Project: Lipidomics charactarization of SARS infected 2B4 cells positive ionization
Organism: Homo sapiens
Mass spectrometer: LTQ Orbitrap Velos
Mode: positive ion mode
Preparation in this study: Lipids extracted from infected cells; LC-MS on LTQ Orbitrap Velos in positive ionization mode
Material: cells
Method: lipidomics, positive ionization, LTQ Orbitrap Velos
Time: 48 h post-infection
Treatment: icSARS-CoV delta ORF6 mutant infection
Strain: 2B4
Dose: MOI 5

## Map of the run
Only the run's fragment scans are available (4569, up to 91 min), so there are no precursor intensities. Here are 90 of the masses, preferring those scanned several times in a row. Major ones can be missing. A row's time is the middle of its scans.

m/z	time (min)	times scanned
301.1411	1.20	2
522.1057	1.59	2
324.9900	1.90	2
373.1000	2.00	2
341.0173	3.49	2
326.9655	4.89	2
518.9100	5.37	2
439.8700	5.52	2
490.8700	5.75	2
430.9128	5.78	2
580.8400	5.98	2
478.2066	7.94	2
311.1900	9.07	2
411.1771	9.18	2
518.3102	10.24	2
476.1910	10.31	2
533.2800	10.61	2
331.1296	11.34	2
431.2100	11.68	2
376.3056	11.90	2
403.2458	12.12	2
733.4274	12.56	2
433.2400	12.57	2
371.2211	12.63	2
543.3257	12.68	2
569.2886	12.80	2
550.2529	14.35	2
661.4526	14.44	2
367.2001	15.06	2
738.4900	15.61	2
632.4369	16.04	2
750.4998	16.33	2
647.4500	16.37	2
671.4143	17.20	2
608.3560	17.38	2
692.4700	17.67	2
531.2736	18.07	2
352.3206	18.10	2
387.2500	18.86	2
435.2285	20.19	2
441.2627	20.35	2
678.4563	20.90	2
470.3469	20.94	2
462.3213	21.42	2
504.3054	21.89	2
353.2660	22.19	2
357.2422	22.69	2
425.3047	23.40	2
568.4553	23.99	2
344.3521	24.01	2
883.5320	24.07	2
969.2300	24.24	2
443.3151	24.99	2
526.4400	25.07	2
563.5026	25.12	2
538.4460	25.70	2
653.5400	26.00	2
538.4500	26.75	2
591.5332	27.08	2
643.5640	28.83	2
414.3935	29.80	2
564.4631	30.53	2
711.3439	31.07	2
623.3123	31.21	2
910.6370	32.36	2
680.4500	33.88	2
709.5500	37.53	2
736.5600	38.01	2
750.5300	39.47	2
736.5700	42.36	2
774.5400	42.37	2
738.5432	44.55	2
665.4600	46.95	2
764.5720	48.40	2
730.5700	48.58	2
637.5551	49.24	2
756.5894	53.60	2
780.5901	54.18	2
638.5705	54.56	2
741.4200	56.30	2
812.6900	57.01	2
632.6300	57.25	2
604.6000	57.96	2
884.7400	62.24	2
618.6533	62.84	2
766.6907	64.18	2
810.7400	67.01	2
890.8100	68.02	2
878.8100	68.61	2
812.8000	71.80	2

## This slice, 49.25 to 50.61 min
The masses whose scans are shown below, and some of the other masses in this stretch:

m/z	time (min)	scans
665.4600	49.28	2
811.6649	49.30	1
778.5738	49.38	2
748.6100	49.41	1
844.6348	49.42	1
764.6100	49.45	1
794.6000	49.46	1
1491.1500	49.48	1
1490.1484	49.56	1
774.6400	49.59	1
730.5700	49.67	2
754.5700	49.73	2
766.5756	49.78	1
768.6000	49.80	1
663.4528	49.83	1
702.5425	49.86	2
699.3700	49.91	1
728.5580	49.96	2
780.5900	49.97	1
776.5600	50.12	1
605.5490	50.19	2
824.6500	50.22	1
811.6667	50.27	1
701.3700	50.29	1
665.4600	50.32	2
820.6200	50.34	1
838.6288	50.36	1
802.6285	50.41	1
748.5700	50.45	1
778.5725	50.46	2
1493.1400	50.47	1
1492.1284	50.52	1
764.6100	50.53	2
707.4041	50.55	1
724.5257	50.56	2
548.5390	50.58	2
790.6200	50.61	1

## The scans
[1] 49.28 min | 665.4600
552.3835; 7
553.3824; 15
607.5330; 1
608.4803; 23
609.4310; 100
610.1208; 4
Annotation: Best ion formula, uncertain: C42H64O4P+. The selected precursor is its M+2 isotope peak.

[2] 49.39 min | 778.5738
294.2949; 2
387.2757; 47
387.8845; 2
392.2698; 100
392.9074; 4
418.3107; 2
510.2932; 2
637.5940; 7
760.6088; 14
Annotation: Best ion formula, uncertain: C45H81NO7P+. Estimated probability 0.82. Class: Glycerophospholipids. A better scan would help confirm this.
Peak formulas, by exact mass: 637.5940 C44H77O2+

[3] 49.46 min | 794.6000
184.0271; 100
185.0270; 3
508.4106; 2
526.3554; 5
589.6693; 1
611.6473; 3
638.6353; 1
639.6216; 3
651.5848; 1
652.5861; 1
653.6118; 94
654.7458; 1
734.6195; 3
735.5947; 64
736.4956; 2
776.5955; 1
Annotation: Best ion formula, uncertain: C46H85NO7P+. A better scan would help confirm this. Estimated probability 0.51.
Peak formulas, by exact mass: 735.5947 C44H82NO5P+•

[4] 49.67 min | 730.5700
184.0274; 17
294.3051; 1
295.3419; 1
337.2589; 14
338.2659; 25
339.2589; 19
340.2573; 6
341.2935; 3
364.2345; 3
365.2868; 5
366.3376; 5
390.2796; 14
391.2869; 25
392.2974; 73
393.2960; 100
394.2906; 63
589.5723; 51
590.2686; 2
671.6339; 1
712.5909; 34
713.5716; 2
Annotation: Ion formula C41H81NO7P+; adduct and structure open. A better scan would help confirm this.

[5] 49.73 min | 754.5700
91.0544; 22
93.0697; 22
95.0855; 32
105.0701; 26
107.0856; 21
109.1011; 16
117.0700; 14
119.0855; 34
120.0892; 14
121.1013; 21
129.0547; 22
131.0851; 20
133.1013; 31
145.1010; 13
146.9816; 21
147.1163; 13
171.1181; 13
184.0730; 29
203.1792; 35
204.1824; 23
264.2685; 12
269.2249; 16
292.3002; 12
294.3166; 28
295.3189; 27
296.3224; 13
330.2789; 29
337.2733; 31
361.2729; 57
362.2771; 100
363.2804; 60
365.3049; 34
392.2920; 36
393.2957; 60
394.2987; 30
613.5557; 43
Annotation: Low-mass fragments fit 147.1163 C11H15+, 145.1010 C11H13+, 133.1013 C10H13+, 131.0851 C10H11+, 129.0547 C6H9O3+, 121.1013 C9H13+, 119.0855 C9H11+, 117.0700 C9H9+, 109.1011 C8H13+, 107.0856 C8H11+, 105.0701 C8H9+, 95.0855 C7H11+, 93.0697 C7H9+, 91.0544 C7H7+. Often a marker: 91.0544 (benzyl or tropylium); isomers are possible. No confident formula. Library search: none.

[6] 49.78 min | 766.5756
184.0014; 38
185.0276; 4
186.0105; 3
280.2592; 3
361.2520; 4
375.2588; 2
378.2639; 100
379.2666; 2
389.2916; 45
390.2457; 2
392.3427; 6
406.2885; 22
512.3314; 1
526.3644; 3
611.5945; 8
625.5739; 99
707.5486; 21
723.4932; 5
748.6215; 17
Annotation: Best ion formula, uncertain: C44H81NO7P+. A better scan would help confirm this. Estimated probability 0.66.
Peak formulas, by exact mass: 378.2639 C22H36NO4+; 184.0014 C3H7NO6P+

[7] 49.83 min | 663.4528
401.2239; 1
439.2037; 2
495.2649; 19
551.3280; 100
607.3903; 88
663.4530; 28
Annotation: [M+H]+ of C42H63O4P; best candidate, uncertain: Tris(2,4-di-tert-butylphenyl)phosphate, CC(C)(C)c1ccc(OP(=O)(Oc2ccc(C(C)(C)C)cc2C(C)(C)C)Oc2ccc(C(C)(C)C)cc2C(C)(C)C)c(C(C)(C)C)c1. Estimated probability 0.50. Class: Organic phosphoric acids and derivatives.
Chance of each structure for C42H63O4P [M+H]+: Tris(2,4-di-tert-butylphenyl)phosphate, CC(C)(C)c1ccc(OP(=O)(Oc2ccc(C(C)(C)C)cc2C(C)(C)C)Oc2ccc(C(C)(C)C)cc2C(C)(C)C)c(C(C)(C)C)c1 0.50; none of these 0.50
Peak formulas, by exact mass: 663.4530 C42H64O4P+ precursor; 607.3903 C38H56O4P+; 551.3280 C34H48O4P+; 495.2649 C30H40O4P+

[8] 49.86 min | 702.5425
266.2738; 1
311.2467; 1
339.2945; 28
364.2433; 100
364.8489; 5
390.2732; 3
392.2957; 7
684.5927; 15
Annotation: Ion formula C39H77NO7P+; adduct and structure open. A better scan would help confirm this.

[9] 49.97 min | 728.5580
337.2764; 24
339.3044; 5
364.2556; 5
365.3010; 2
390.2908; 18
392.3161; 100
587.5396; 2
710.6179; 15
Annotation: Best ion formula, uncertain: C41H79NO7P+. A better scan would help confirm this. Estimated probability 0.83.
Peak formulas, by exact mass: 392.3161 C24H42NO3+; 339.3044 C25H39+; 337.2764 C24H35N+•

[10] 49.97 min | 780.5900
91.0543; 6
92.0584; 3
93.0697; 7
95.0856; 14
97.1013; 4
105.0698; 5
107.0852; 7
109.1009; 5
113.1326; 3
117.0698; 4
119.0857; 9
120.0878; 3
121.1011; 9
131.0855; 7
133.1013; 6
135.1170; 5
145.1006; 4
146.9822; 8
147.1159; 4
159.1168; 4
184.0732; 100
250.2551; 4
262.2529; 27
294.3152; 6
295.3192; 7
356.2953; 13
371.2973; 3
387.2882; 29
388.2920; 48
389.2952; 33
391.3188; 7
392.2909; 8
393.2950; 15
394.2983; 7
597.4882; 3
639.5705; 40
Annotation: Best ion formula, uncertain: C45H83NO7P+. Estimated probability 0.86.
Peak formulas, by exact mass: 639.5705 C43H75O3+; 392.2909 C20H43NO4P+; 391.3188 C25H43O3+; 387.2882 C25H39O3+; 356.2953 C24H38NO+; 294.3152 C20H40N+; 262.2529 C18H32N+; 184.0732 C5H15NO4P+; 147.1159 C11H15+; 145.1006 C11H13+; 135.1170 C10H15+; 133.1013 C10H13+; 131.0855 C10H11+; 121.1011 C9H13+; 119.0857 C9H11+; 109.1009 C8H13+; 107.0852 C8H11+; 105.0698 C8H9+; 95.0856 C7H11+; 93.0697 C7H9+; 91.0543 C7H7+

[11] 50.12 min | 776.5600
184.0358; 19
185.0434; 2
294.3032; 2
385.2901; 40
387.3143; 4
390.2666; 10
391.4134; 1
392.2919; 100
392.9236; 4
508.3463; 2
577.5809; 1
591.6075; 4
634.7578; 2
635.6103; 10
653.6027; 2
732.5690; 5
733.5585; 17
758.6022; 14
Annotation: Best ion formula, uncertain: C45H79NO7P+. A better scan would help confirm this. Estimated probability 0.75.
Peak formulas, by exact mass: 732.5690 C44H79NO5P+; 392.2919 C20H43NO4P+; 385.2901 C29H37+

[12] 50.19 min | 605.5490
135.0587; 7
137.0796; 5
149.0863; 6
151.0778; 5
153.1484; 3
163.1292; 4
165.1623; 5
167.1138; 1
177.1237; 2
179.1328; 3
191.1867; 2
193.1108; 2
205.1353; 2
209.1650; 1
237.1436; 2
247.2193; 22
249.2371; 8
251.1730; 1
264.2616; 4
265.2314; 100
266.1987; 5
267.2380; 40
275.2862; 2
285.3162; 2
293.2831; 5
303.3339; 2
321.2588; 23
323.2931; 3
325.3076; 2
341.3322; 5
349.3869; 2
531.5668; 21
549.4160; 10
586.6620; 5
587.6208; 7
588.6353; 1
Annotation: Best ion formula, uncertain: C39H73O4+. A better scan would help confirm this. Much of the strong signal is not assigned to this ion.

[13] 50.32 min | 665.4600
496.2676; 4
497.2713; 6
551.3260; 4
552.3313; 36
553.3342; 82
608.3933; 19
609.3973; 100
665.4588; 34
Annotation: Best ion formula, uncertain: C42H64O4P+. The selected precursor is its M+2 isotope peak.

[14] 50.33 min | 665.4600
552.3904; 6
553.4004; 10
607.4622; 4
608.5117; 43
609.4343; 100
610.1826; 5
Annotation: Best ion formula, uncertain: C42H64O4P+. The selected precursor is its M+2 isotope peak.

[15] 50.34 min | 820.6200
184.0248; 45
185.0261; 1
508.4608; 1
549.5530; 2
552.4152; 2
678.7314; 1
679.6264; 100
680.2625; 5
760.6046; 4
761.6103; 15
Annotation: Best ion formula, uncertain: C48H87NO7P+. A better scan would help confirm this. Estimated probability 0.77.
Peak formulas, by exact mass: 761.6103 C46H84NO5P+•

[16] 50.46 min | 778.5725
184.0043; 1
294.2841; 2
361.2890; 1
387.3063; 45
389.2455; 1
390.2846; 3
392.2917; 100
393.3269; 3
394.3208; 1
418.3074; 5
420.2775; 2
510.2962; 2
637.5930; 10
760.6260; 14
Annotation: Best ion formula, uncertain: C45H81NO7P+. Estimated probability 0.81. Class: Glycerophospholipids.
Peak formulas, by exact mass: 637.5930 C44H77O2+; 418.3074 C22H45NO4P+; 392.2917 C20H43NO4P+; 387.3063 C29H39+

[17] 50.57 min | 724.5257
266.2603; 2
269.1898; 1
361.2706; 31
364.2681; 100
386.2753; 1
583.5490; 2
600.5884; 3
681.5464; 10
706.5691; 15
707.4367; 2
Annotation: Best ion formula, uncertain: C41H75NO7P+.

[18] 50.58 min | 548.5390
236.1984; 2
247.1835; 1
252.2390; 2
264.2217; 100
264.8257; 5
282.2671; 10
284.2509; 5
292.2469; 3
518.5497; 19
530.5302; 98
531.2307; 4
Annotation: Ion formula C36H70NO2+; adduct and structure open. A better scan would help confirm this. Much of the strong signal is not assigned to this ion.

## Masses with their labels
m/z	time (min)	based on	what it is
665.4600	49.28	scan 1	perhaps an isotope peak of C42H64O4P+
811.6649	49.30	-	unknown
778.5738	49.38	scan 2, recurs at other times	tentatively C45H81NO7P+ (perhaps background, or a peak's tail)
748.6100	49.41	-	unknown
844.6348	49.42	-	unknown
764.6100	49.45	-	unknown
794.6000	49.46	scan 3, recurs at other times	tentatively C46H85NO7P+ (perhaps background, or a peak's tail)
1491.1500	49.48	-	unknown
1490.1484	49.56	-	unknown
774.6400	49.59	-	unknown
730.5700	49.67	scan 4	probably C41H81NO7P+
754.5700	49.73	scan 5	unknown
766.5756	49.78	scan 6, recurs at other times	tentatively C44H81NO7P+ (perhaps background, or a peak's tail)
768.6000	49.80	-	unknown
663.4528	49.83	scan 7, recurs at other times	tentatively Tris(2,4-di-tert-butylphenyl)phosphate, C42H63O4P [M+H]+, usually a lab contaminant (perhaps background, or a peak's tail)
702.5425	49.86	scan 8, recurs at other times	probably C39H77NO7P+ (perhaps background, or a peak's tail)
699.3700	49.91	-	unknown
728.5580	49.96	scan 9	tentatively C41H79NO7P+
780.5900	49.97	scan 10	tentatively C45H83NO7P+
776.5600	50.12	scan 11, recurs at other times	tentatively C45H79NO7P+ (perhaps background, or a peak's tail)
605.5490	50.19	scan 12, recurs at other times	tentatively C39H73O4+ (the spectrum may be mixed) (perhaps background, or a peak's tail)
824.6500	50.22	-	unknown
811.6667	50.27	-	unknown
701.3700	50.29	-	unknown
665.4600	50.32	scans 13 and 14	perhaps an isotope peak of C42H64O4P+
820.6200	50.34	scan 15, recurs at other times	tentatively C48H87NO7P+ (perhaps background, or a peak's tail)
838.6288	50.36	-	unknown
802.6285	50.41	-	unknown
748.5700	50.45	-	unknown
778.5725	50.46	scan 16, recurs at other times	tentatively C45H81NO7P+ (perhaps background, or a peak's tail)
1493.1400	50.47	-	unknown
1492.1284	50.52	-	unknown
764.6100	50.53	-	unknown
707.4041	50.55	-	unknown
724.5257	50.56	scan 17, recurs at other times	tentatively C41H75NO7P+ (perhaps background, or a peak's tail)
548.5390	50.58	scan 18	probably C36H70NO2+ (the spectrum may be mixed)
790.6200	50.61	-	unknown